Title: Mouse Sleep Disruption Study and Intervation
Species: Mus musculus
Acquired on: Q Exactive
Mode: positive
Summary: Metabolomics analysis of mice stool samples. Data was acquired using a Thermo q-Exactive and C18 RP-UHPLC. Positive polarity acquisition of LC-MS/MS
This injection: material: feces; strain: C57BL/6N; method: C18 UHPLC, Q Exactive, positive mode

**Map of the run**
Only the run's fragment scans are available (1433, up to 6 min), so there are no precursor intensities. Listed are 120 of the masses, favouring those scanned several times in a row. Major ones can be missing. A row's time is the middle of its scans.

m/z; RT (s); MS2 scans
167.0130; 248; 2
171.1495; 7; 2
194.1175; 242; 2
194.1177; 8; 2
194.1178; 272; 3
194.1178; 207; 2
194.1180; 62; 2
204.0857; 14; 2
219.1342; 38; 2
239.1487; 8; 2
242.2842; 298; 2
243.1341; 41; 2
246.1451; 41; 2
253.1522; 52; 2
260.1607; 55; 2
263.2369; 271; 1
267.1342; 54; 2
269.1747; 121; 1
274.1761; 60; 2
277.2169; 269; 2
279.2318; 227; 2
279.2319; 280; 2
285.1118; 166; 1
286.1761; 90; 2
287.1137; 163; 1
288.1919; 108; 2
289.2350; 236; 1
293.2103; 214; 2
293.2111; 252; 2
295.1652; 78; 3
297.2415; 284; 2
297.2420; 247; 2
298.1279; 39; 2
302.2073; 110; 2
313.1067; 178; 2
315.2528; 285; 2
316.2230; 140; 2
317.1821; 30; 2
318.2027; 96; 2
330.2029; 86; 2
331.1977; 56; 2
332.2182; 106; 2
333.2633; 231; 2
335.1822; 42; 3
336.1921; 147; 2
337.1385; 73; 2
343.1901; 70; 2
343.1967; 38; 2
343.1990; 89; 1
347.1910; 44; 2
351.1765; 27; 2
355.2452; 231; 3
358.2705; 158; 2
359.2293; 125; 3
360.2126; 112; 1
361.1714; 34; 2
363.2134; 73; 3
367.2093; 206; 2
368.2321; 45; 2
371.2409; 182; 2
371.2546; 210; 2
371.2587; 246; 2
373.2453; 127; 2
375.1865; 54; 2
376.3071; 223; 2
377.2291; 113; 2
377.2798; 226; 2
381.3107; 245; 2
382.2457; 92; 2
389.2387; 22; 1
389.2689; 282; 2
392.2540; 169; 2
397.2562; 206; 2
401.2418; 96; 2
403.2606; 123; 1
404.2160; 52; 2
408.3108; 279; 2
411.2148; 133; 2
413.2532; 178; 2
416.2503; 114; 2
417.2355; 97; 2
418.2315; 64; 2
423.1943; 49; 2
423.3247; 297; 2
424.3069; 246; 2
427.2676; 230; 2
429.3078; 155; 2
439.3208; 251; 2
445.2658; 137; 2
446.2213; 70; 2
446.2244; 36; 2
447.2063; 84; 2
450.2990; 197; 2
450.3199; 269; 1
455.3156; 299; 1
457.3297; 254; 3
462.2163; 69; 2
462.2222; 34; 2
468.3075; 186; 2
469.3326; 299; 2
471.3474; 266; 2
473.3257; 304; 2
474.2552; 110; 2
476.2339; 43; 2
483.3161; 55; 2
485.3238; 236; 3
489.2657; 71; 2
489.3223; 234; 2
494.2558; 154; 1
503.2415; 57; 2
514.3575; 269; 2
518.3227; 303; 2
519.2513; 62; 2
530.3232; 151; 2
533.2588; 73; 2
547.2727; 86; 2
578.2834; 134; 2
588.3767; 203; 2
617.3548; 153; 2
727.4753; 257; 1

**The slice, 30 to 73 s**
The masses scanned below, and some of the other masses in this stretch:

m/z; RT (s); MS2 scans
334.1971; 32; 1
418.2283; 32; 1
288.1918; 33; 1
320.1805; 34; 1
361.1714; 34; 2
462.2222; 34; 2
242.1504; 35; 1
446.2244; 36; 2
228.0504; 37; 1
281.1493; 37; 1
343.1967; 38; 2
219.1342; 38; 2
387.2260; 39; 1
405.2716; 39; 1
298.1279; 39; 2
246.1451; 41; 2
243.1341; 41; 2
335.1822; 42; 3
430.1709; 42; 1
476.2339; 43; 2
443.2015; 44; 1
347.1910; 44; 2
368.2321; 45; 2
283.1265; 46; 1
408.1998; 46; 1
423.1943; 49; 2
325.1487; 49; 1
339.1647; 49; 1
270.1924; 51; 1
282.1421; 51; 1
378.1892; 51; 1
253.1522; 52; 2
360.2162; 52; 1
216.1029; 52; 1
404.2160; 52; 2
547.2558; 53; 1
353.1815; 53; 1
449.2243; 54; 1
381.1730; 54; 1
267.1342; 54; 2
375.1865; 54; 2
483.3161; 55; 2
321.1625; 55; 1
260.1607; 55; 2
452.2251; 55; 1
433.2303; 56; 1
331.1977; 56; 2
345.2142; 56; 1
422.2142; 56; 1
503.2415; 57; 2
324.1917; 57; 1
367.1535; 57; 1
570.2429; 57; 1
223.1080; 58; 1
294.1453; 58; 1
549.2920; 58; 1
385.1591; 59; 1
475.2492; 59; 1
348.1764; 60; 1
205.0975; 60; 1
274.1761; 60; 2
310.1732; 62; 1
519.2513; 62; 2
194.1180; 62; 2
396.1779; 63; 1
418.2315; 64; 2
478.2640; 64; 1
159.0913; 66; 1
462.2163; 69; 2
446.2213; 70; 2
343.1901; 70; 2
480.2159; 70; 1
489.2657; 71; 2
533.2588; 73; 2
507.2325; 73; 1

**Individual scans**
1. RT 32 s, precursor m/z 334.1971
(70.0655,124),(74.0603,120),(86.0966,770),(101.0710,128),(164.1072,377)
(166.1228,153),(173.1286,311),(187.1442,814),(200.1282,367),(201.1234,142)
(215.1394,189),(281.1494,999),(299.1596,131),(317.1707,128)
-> Likely formula C14H27N3O6 ([M+H]+, ion C14H28N3O6+).
Possible structures for C14H27N3O6 [M+H]+ (probability): Leu-Thr-Thr, CC(C)CC(N)C(=O)NC(C(=O)NC(C(=O)O)C(C)O)C(C)O (24%); Ile-Thr-Thr, CCC(C)C(N)C(=O)NC(C(=O)NC(C(=O)O)C(C)O)C(C)O (6%); Thr-Ile-Thr, CCC(C)C(NC(=O)C(N)C(C)O)C(=O)NC(C(=O)O)C(C)O (4%); Thr-Leu-Thr, CC(C)CC(NC(=O)C(N)C(C)O)C(=O)NC(C(=O)O)C(C)O (3%); other (63%)
Peak formulas, by exact mass: 70.0655 = C4H8N+; 74.0603 = C3H8NO+; 86.0966 = C5H12N+; 101.0710 = C4H9N2O+; 164.1072 = C10H14NO+; 166.1228 = C10H16NO+; 173.1286 = C8H17N2O2+; 187.1442 = C9H19N2O2+; 200.1282 = C10H18NO3+; 201.1234 = C9H17N2O3+; 215.1394 = C10H19N2O3+; 281.1494 = C14H21N2O4+; 299.1596 = C14H23N2O5+; 317.1707 = C14H25N2O6+

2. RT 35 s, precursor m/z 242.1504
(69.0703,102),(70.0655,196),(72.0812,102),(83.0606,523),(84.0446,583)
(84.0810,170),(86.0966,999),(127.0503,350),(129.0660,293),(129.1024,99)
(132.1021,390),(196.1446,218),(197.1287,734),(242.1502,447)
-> The ion is C11H20N3O3+. Likely class: Carboxylic acids and derivatives.
Peak formulas, by exact mass: 69.0703 = C5H9+; 70.0655 = C4H8N+; 72.0812 = C4H10N+; 83.0606 = C4H7N2+; 84.0446 = C4H6NO+; 84.0810 = C5H10N+; 86.0966 = C5H12N+; 127.0503 = C5H7N2O2+; 129.0660 = C5H9N2O2+; 129.1024 = C6H13N2O+; 132.1021 = C6H14NO2+; 196.1446 = C10H18N3O+; 197.1287 = C10H17N2O2+; 242.1502 = C11H20N3O3+ (precursor)

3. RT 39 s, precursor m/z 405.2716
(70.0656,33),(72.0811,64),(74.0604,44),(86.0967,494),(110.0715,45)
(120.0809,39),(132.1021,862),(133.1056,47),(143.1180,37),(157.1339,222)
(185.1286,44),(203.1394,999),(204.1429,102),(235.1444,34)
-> The ion is C18H37N4O6+.
Peak formulas, by exact mass: 72.0811 = C4H10N+; 74.0604 = C3H8NO+; 86.0967 = C5H12N+; 110.0715 = C5H8N3+; 132.1021 = C6H14NO2+; 157.1339 = C8H17N2O+; 185.1286 = C9H17N2O2+; 203.1394 = C9H19N2O3+

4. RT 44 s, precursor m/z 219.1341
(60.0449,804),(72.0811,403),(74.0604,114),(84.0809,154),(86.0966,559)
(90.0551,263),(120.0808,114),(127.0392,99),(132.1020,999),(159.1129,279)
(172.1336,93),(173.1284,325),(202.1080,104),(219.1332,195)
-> The ion is C9H19N2O4+. Likely class: Carboxylic acids and derivatives.
Peak formulas, by exact mass: 60.0449 = C2H6NO+; 72.0811 = C4H10N+; 74.0604 = C3H8NO+; 84.0809 = C5H10N+; 86.0966 = C5H12N+; 90.0551 = C3H8NO2+; 127.0392 = C6H7O3+; 132.1020 = C6H14NO2+; 159.1129 = C7H15N2O2+; 173.1284 = C8H17N2O2+; 202.1080 = C9H16NO4+; 219.1332 = C9H19N2O4+ (precursor)

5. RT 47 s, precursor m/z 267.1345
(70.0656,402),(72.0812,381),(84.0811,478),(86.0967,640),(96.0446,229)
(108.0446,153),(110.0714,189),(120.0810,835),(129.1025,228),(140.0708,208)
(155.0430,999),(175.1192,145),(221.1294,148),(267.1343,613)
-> Tentative composition C13H19N2O4+.
Peak formulas, by exact mass: 70.0656 = C4H8N+; 72.0812 = C4H10N+; 84.0811 = C5H10N+; 86.0967 = C5H12N+; 96.0446 = C5H6NO+; 108.0446 = C6H6NO+; 129.1025 = C6H13N2O+; 140.0708 = C7H10NO2+; 221.1294 = C12H17N2O2+; 267.1343 = C13H19N2O4+ (precursor)

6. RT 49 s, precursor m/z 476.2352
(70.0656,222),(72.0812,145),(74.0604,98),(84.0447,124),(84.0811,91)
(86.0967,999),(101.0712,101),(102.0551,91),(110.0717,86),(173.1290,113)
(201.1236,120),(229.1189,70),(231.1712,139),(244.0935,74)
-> Tentative composition C19H34N5O9+. This scan alone may not settle the call.
Peak formulas, by exact mass: 70.0656 = C4H8N+; 72.0812 = C4H10N+; 74.0604 = C3H8NO+; 84.0447 = C4H6NO+; 84.0811 = C5H10N+; 86.0967 = C5H12N+; 101.0712 = C4H9N2O+; 102.0551 = C4H8NO2+; 110.0717 = C5H8N3+; 173.1290 = C8H17N2O2+; 201.1236 = C9H17N2O3+; 229.1189 = C10H17N2O4+; 231.1712 = C11H23N2O3+; 244.0935 = C9H14N3O5+

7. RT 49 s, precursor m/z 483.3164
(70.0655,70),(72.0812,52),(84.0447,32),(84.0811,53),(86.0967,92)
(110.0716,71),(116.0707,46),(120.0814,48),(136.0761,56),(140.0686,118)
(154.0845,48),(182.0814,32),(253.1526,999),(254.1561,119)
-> Tentative composition C22H44N4NaO6+. Likely class: Carboxylic acids and derivatives.
Peak formulas, by exact mass: 70.0655 = C4H8N+; 72.0812 = C4H10N+; 84.0811 = C5H10N+; 86.0967 = C5H12N+; 110.0716 = C5H8N3+; 116.0707 = C5H10NO2+; 136.0761 = C8H10NO+; 140.0686 = C5H11NNaO2+; 154.0845 = C6H13NNaO2+

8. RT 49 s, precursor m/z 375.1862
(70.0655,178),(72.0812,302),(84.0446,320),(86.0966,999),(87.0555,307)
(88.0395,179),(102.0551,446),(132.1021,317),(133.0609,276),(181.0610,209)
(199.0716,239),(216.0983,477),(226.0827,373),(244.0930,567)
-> Tentatively Asn-Glu-Ile, CCC(C)C(NC(=O)C(CCC(=O)O)NC(=O)C(N)CC(N)=O)C(=O)O or a related isomer (C15H26N4O7, [M+H]+). Likely class: Polypeptides.
Possible structures for C15H26N4O7 [M+H]+ (probability): Asn-Glu-Ile, CCC(C)C(NC(=O)C(CCC(=O)O)NC(=O)C(N)CC(N)=O)C(=O)O (34%); Asn-Glu-Leu, CC(C)CC(NC(=O)C(CCC(=O)O)NC(=O)C(N)CC(N)=O)C(=O)O (3%); other (63%)
Peak formulas, by exact mass: 70.0655 = C4H8N+; 72.0812 = C4H10N+; 84.0446 = C4H6NO+; 86.0966 = C5H12N+; 87.0555 = C3H7N2O+; 88.0395 = C3H6NO2+; 102.0551 = C4H8NO2+; 132.1021 = C6H14NO2+; 133.0609 = C4H9N2O3+; 181.0610 = C8H9N2O3+; 199.0716 = C8H11N2O4+; 216.0983 = C8H14N3O4+; 226.0827 = C9H12N3O4+; 244.0930 = C9H14N3O5+

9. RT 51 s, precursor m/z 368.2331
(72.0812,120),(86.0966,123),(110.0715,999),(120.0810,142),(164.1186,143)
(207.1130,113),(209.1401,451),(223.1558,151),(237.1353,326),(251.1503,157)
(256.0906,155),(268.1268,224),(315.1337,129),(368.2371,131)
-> Low-mass fragments fit 86.0966 C5H12N+, 72.0812 C4H10N+.

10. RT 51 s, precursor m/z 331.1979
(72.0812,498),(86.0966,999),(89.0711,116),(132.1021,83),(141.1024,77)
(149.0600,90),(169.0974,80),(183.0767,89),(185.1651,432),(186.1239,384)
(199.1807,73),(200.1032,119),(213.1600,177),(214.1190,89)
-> Tentatively Asn-Val-Val, CC(C)C(NC(=O)C(NC(=O)C(N)CC(N)=O)C(C)C)C(=O)O or a related isomer (C14H26N4O5, [M+H]+). Likely class: Polypeptides.
Possible structures for C14H26N4O5 [M+H]+ (probability): Asn-Val-Val, CC(C)C(NC(=O)C(NC(=O)C(N)CC(N)=O)C(C)C)C(=O)O (37%); other (63%)
Peak formulas, by exact mass: 72.0812 = C4H10N+; 86.0966 = C5H12N+; 89.0711 = C3H9N2O+; 132.1021 = C6H14NO2+; 141.1024 = C7H13N2O+; 149.0600 = C9H9O2+; 169.0974 = C8H13N2O2+; 183.0767 = C8H11N2O3+; 185.1651 = C10H21N2O+; 186.1239 = C8H16N3O2+; 199.1807 = C11H23N2O+; 200.1032 = C8H14N3O3+; 213.1600 = C11H21N2O2+; 214.1190 = C9H16N3O3+

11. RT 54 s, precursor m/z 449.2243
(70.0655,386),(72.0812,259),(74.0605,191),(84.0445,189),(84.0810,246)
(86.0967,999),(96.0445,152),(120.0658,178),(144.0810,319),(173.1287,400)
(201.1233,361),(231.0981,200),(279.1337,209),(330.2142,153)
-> Tentative composition C18H33N4O9+.
Peak formulas, by exact mass: 70.0655 = C4H8N+; 72.0812 = C4H10N+; 74.0605 = C3H8NO+; 84.0445 = C4H6NO+; 84.0810 = C5H10N+; 86.0967 = C5H12N+; 96.0445 = C5H6NO+; 144.0810 = C10H10N+; 173.1287 = C8H17N2O2+; 201.1233 = C9H17N2O3+; 231.0981 = C9H15N2O5+

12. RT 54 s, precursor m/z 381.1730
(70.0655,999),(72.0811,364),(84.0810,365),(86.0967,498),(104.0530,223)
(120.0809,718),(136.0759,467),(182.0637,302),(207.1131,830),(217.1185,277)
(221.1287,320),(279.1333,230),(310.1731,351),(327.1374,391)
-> Low-mass fragments fit 86.0967 C5H12N+, 84.0810 C5H10N+, 72.0811 C4H10N+, 70.0655 C4H8N+. Often a marker: 86.0967 (leucine or isoleucine immonium), 84.0810 (lysine or pipecolate immonium), 70.0655 (proline immonium); isomers are possible.

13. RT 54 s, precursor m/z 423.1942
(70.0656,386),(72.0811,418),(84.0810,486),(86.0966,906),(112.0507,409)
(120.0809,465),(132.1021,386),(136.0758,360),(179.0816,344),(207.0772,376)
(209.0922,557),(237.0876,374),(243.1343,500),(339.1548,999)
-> Likely formula C17H30N2O10 ([M+H]+, ion C17H31N2O10+). Likely class: Carboxylic acids and derivatives.
Possible structures for C17H30N2O10 [M+H]+ (probability): CC(C)CC(NC(=O)C(CCC(=O)O)NCC(=O)C(O)C(O)C(O)CO)C(=O)O (in silico) (6%); N-Fructosyl isoleucylglutamate, CCC(C)C(NCC1(O)OCC(O)C(O)C1O)C(=O)NC(CCC(=O)O)C(=O)O (5%); other (89%)
Peak formulas, by exact mass: 70.0656 = C4H8N+; 72.0811 = C4H10N+; 84.0810 = C5H10N+; 86.0966 = C5H12N+; 132.1021 = C6H14NO2+; 136.0758 = C8H10NO+; 179.0816 = C9H11N2O2+; 207.0772 = C10H11N2O3+; 209.0922 = C10H13N2O3+; 243.1343 = C11H19N2O4+; 339.1548 = C16H23N2O6+

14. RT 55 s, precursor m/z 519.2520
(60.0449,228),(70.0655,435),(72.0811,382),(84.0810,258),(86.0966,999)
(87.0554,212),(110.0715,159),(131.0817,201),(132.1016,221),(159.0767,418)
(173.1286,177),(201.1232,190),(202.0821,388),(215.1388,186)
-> Formula candidates: C27H39N2O6S+ 0.19. Low-mass fragments fit 159.0767 C6H11N2O3+, 131.0817 C5H11N2O2+, 87.0554 C3H7N2O+, 86.0966 C5H12N+, 84.0810 C5H10N+, 72.0811 C4H10N+, 70.0655 C4H8N+, 60.0449 C2H6NO+. Often a marker: 86.0966 (leucine or isoleucine immonium), 84.0810 (lysine or pipecolate immonium), 70.0655 (proline immonium); isomers are possible.

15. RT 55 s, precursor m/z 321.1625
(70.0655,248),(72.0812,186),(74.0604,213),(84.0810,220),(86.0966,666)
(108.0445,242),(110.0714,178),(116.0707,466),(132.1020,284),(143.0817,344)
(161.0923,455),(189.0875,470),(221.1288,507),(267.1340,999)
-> Low-mass fragments fit 143.0817 C6H11N2O2+, 116.0707 C5H10NO2+, 86.0966 C5H12N+, 84.0810 C5H10N+, 74.0604 C3H8NO+, 72.0812 C4H10N+, 70.0655 C4H8N+. Often a marker: 86.0966 (leucine or isoleucine immonium), 84.0810 (lysine or pipecolate immonium), 70.0655 (proline immonium); isomers are possible.

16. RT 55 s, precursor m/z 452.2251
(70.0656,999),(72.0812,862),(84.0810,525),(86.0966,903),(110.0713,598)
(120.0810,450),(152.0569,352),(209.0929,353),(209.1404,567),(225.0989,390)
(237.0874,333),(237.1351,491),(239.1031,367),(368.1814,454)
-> Low-mass fragments fit 86.0966 C5H12N+, 84.0810 C5H10N+, 72.0812 C4H10N+, 70.0656 C4H8N+. Often a marker: 86.0966 (leucine or isoleucine immonium), 84.0810 (lysine or pipecolate immonium), 70.0656 (proline immonium); isomers are possible.

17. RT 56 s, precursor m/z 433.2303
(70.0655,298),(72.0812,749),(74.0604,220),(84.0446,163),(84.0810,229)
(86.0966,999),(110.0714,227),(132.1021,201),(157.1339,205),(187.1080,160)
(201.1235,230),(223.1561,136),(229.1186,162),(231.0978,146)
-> Likely formula C18H32N4O8 ([M+H]+, ion C18H33N4O8+).
Peak formulas, by exact mass: 70.0655 = C4H8N+; 72.0812 = C4H10N+; 74.0604 = C3H8NO+; 84.0446 = C4H6NO+; 84.0810 = C5H10N+; 86.0966 = C5H12N+; 110.0714 = C5H8N3+; 132.1021 = C6H14NO2+; 157.1339 = C8H17N2O+; 187.1080 = C8H15N2O3+; 201.1235 = C9H17N2O3+; 223.1561 = C11H19N4O+; 229.1186 = C10H17N2O4+; 231.0978 = C9H15N2O5+

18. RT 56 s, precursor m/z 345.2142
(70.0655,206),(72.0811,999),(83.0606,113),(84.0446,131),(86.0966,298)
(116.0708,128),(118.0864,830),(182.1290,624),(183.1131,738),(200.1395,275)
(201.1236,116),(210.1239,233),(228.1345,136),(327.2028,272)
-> Tentatively Gln-Val-Val, CC(C)C(NC(=O)C(NC(=O)C(N)CCC(N)=O)C(C)C)C(=O)O or a related isomer (C15H28N4O5, [M+H]+).
Possible structures for C15H28N4O5 [M+H]+ (probability): Gln-Val-Val, CC(C)C(NC(=O)C(NC(=O)C(N)CCC(N)=O)C(C)C)C(=O)O (39%); other (61%)
Peak formulas, by exact mass: 70.0655 = C4H8N+; 72.0811 = C4H10N+; 83.0606 = C4H7N2+; 84.0446 = C4H6NO+; 86.0966 = C5H12N+; 116.0708 = C5H10NO2+; 118.0864 = C5H12NO2+; 182.1290 = C9H16N3O+; 183.1131 = C9H15N2O2+; 200.1395 = C9H18N3O2+; 201.1236 = C9H17N2O3+; 210.1239 = C10H16N3O2+; 228.1345 = C10H18N3O3+; 327.2028 = C15H27N4O4+

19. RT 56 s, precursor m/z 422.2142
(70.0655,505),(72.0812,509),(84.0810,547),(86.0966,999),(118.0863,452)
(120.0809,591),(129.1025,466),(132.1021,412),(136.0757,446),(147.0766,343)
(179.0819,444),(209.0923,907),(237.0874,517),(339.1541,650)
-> Tentative composition C17H32N3O9+. This ion alone may not settle the call.
Peak formulas, by exact mass: 70.0655 = C4H8N+; 72.0812 = C4H10N+; 84.0810 = C5H10N+; 86.0966 = C5H12N+; 118.0863 = C5H12NO2+; 129.1025 = C6H13N2O+; 132.1021 = C6H14NO2+; 136.0757 = C8H10NO+; 147.0766 = C5H11N2O3+; 179.0819 = C9H11N2O2+; 209.0923 = C10H13N2O3+; 339.1541 = C16H23N2O6+

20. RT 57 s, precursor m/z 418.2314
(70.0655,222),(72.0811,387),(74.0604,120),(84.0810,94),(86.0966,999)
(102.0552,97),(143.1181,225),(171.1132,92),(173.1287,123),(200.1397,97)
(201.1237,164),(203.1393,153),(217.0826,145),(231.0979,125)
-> Low-mass fragments fit 102.0552 C4H8NO2+, 86.0966 C5H12N+, 84.0810 C5H10N+, 74.0604 C3H8NO+, 72.0811 C4H10N+, 70.0655 C4H8N+. Often a marker: 86.0966 (leucine or isoleucine immonium), 70.0655 (proline immonium); isomers are possible.

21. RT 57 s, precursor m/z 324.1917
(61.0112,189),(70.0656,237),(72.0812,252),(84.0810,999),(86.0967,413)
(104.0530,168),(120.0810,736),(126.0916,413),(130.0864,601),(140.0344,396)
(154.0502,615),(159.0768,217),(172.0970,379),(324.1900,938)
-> Tentative composition C14H27N3NaO4+. This scan alone may not settle the call.
Peak formulas, by exact mass: 70.0656 = C4H8N+; 72.0812 = C4H10N+; 84.0810 = C5H10N+; 86.0967 = C5H12N+; 126.0916 = C7H12NO+; 130.0864 = C6H12NO2+; 140.0344 = C6H6NO3+; 154.0502 = C7H8NO3+; 159.0768 = C6H11N2O3+; 172.0970 = C8H14NO3+; 324.1900 = C14H27N3NaO4+ (precursor)

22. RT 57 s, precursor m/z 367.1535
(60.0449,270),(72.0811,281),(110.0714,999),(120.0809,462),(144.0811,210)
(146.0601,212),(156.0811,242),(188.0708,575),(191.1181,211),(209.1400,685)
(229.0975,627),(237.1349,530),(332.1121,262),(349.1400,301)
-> Low-mass fragments fit 156.0811 C11H10N+, 144.0811 C10H10N+, 72.0811 C4H10N+, 60.0449 C2H6NO+.

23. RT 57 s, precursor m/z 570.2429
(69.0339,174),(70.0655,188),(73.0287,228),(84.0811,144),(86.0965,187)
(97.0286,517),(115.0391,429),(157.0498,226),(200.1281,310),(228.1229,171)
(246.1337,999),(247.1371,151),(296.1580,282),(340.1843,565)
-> Tentative composition C23H40NO15+. This scan alone may not settle the call.
Peak formulas, by exact mass: 69.0339 = C4H5O+; 70.0655 = C4H8N+; 73.0287 = C3H5O2+; 84.0811 = C5H10N+; 86.0965 = C5H12N+; 97.0286 = C5H5O2+; 115.0391 = C5H7O3+; 157.0498 = C7H9O4+; 200.1281 = C10H18NO3+; 228.1229 = C11H18NO4+; 246.1337 = C11H20NO5+

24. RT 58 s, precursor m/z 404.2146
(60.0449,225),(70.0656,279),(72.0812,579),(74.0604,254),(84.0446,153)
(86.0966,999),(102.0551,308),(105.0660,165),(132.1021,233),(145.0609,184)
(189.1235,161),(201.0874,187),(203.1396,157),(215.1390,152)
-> Formula candidates: C16H30N5O7+ 0.54. Top candidate: [M+H]+ of C16H29N5O7. If C16H30N5O7+: fragments: 215.1390 C10H19N2O3+, 203.1396 C9H19N2O3+, 201.0874 C8H13N2O4+, 189.1235 C8H17N2O3+, 145.0609 C5H9N2O3+, 132.1021 C6H14NO2+, 105.0660 C3H9N2O2+, 102.0551 C4H8NO2+, 86.0966 C5H12N+, 84.0446 C4H6NO+, 74.0604 C3H8NO+, 72.0812 C4H10N+, 70.0656 C4H8N+, 60.0449 C2H6NO+.

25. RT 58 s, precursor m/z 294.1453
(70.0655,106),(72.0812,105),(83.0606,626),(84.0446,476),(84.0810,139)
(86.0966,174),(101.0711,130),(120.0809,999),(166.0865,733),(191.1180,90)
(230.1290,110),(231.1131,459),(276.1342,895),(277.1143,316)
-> Tentatively Gln-Phe, NC(=O)CCC(N)C(=O)NC(Cc1ccccc1)C(=O)O or a related isomer (C14H19N3O4, [M+H]+). Likely class: Carboxylic acids and derivatives.
Peak formulas, by exact mass: 70.0655 = C4H8N+; 72.0812 = C4H10N+; 83.0606 = C4H7N2+; 84.0446 = C4H6NO+; 84.0810 = C5H10N+; 86.0966 = C5H12N+; 101.0711 = C4H9N2O+; 166.0865 = C9H12NO2+; 191.1180 = C11H15N2O+; 230.1290 = C13H16N3O+; 231.1131 = C13H15N2O2+; 276.1342 = C14H18N3O3+

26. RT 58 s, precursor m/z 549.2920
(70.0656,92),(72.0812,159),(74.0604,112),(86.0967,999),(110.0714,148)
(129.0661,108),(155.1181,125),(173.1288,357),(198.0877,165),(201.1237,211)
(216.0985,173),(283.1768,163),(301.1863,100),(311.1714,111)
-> Low-mass fragments fit 129.0661 C5H9N2O2+, 86.0967 C5H12N+, 74.0604 C3H8NO+, 72.0812 C4H10N+, 70.0656 C4H8N+. Often a marker: 86.0967 (leucine or isoleucine immonium); isomers are possible.

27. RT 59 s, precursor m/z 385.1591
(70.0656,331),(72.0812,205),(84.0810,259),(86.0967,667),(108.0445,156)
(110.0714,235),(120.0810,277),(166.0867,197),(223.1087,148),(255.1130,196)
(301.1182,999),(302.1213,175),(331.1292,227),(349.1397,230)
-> Likely formula C17H24N2O8 ([M+H]+, ion C17H25N2O8+). Likely class: Carboxylic acids and derivatives.
Possible structures for C17H24N2O8 [M+H]+ (probability): O=C(CNCC(=O)C(O)C(O)C(O)CO)NC(Cc1ccccc1)C(=O)O (in silico) (9%); O=C(CNCC1(O)OC(CO)C(O)C1O)NC(Cc1ccccc1)C(=O)O (in silico) (6%); other (85%)
Peak formulas, by exact mass: 70.0656 = C4H8N+; 72.0812 = C4H10N+; 84.0810 = C5H10N+; 86.0967 = C5H12N+; 108.0445 = C6H6NO+; 166.0867 = C9H12NO2+; 223.1087 = C11H15N2O3+; 255.1130 = C15H15N2O2+; 301.1182 = C16H17N2O4+; 331.1292 = C17H19N2O5+; 349.1397 = C17H21N2O6+

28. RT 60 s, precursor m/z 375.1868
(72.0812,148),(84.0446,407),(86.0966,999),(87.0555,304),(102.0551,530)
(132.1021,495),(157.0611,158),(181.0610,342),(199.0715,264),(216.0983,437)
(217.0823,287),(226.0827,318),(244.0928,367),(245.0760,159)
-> Likely formula C15H26N4O7 ([M+H]+, ion C15H27N4O7+).
Possible structures for C15H26N4O7 [M+H]+ (probability): Asn-Glu-Ile, CCC(C)C(NC(=O)C(CCC(=O)O)NC(=O)C(N)CC(N)=O)C(=O)O (9%); Asn-Glu-Leu, CC(C)CC(NC(=O)C(CCC(=O)O)NC(=O)C(N)CC(N)=O)C(=O)O (6%); other (85%)
Peak formulas, by exact mass: 72.0812 = C4H10N+; 84.0446 = C4H6NO+; 86.0966 = C5H12N+; 87.0555 = C3H7N2O+; 102.0551 = C4H8NO2+; 132.1021 = C6H14NO2+; 157.0611 = C6H9N2O3+; 181.0610 = C8H9N2O3+; 199.0715 = C8H11N2O4+; 216.0983 = C8H14N3O4+; 217.0823 = C8H13N2O5+; 226.0827 = C9H12N3O4+; 244.0928 = C9H14N3O5+; 245.0760 = C9H13N2O6+

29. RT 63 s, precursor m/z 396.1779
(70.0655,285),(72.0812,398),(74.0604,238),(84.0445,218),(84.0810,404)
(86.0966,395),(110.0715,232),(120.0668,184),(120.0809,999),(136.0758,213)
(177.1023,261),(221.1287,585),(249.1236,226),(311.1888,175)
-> Likely Thr-Phe-Glu, CC(O)C(N)C(=O)NC(Cc1ccccc1)C(=O)NC(CCC(=O)O)C(=O)O or a close isomer (C18H25N3O7, [M+H]+). Likely class: Polypeptides.
Peak formulas, by exact mass: 70.0655 = C4H8N+; 72.0812 = C4H10N+; 74.0604 = C3H8NO+; 84.0445 = C4H6NO+; 84.0810 = C5H10N+; 86.0966 = C5H12N+; 110.0715 = C5H8N3+; 136.0758 = C8H10NO+; 177.1023 = C10H13N2O+; 221.1287 = C12H17N2O2+; 249.1236 = C13H17N2O3+

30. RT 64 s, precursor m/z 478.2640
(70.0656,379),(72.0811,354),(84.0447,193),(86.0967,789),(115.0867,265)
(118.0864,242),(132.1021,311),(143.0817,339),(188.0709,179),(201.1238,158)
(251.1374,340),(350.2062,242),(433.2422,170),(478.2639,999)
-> Likely formula C21H37N5O6 ([M+Na]+, ion C21H37N5NaO6+). This ion alone may not settle the call.
Peak formulas, by exact mass: 70.0656 = C4H8N+; 72.0811 = C4H10N+; 84.0447 = C4H6NO+; 86.0967 = C5H12N+; 115.0867 = C5H11N2O+; 118.0864 = C5H12NO2+; 132.1021 = C6H14NO2+; 143.0817 = C6H11N2O2+; 188.0709 = C11H10NO2+; 201.1238 = C9H17N2O3+; 251.1374 = C11H20N2NaO3+; 433.2422 = C20H34N4NaO5+; 478.2639 = C21H37N5NaO6+ (precursor)

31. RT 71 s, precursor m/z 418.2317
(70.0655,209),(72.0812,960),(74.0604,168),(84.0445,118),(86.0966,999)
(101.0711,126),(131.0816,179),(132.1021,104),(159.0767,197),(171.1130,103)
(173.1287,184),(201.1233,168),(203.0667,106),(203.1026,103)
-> Low-mass fragments fit 159.0767 C6H11N2O3+, 131.0816 C5H11N2O2+, 101.0711 C4H9N2O+, 86.0966 C5H12N+, 84.0445 C4H6NO+, 74.0604 C3H8NO+, 72.0812 C4H10N+, 70.0655 C4H8N+. Often a marker: 86.0966 (leucine or isoleucine immonium), 70.0655 (proline immonium); isomers are possible.

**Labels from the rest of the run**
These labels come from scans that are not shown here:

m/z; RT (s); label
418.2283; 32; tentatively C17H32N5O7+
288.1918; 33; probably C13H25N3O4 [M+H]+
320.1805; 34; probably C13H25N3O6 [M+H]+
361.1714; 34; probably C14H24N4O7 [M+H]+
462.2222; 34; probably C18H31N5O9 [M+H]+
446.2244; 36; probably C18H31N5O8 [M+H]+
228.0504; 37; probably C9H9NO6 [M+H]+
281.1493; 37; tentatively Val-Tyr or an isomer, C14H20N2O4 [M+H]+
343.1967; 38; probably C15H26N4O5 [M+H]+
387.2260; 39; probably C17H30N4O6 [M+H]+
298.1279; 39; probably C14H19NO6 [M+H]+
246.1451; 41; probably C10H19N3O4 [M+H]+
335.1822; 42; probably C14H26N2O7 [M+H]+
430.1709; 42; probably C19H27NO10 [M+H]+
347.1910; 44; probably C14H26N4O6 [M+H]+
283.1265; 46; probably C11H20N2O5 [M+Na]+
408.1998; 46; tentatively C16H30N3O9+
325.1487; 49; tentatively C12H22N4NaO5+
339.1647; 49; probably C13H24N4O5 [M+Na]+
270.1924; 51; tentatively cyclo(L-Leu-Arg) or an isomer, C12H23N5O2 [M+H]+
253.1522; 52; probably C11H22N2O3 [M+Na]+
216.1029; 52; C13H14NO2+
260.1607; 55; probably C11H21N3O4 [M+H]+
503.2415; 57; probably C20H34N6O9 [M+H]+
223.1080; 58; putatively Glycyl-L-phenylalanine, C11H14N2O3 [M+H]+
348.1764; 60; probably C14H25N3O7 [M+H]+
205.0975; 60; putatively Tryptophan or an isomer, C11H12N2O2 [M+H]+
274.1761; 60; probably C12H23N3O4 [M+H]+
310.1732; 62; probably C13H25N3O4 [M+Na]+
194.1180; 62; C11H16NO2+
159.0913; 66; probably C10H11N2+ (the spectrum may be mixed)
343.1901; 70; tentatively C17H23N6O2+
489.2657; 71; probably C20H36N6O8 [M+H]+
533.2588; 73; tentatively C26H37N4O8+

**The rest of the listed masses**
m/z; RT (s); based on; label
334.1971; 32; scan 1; probably C14H27N3O6 [M+H]+
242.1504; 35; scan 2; C11H20N3O3+
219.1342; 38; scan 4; C9H19N2O4+
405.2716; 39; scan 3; C18H37N4O6+
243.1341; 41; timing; probably [M+H-H2O]+ of the molecule that gives 283.1265 (C11H20N2O5)
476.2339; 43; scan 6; tentatively C19H34N5O9+
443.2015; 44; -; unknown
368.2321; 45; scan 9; unknown
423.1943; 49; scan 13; probably C17H30N2O10 [M+H]+
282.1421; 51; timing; probably [M+Na]+ of the molecule that gives 260.1607 (C11H21N3O4)
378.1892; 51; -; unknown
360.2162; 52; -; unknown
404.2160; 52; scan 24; unknown
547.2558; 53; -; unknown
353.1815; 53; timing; probably [M+Na]+ of the molecule that gives 331.1977 (tentatively Asn-Val-Val or an isomer)
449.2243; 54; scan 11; tentatively C18H33N4O9+
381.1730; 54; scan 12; unknown
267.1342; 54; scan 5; tentatively C13H19N2O4+
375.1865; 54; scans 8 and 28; tentatively Asn-Glu-Ile or an isomer, C15H26N4O7 [M+H]+
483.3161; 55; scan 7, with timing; probably [2M+Na]+ of the molecule that gives 253.1522 (C11H22N2O3)
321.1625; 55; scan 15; unknown
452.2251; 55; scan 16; unknown
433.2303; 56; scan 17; probably C18H32N4O8 [M+H]+
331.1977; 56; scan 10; tentatively Asn-Val-Val or an isomer, C14H26N4O5 [M+H]+
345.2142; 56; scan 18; tentatively Gln-Val-Val or an isomer, C15H28N4O5 [M+H]+
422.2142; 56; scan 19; tentatively C17H32N3O9+
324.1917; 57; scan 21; tentatively C14H27N3NaO4+
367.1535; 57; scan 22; unknown
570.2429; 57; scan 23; tentatively C23H40NO15+
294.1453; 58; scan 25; tentatively Gln-Phe or an isomer, C14H19N3O4 [M+H]+
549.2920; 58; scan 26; unknown
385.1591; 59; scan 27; probably C17H24N2O8 [M+H]+
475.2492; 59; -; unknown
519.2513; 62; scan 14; unknown
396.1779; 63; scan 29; likely Thr-Phe-Glu or an isomer, C18H25N3O7 [M+H]+
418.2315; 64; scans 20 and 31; unknown
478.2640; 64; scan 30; probably C21H37N5O6 [M+Na]+
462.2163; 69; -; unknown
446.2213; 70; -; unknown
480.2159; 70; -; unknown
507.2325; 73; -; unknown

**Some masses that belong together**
- At 46 s, 2 masses probably come from one molecule, C11H20N2O5: 283.1265 [M+Na]+ and 243.1341 [M+H-H2O]+.
- At 52 s, 2 masses probably come from one molecule, C11H22N2O3: 253.1522 [M+Na]+ and 483.3161 [2M+Na]+.
- At 55 s, 2 masses probably come from one molecule, C11H21N3O4: 260.1607 [M+H]+ and 282.1421 [M+Na]+.
- At 56 s, 2 masses probably come from one molecule, tentatively Asn-Val-Val or an isomer (C14H26N4O5): 331.1977 [M+H]+ and 353.1815 [M+Na]+.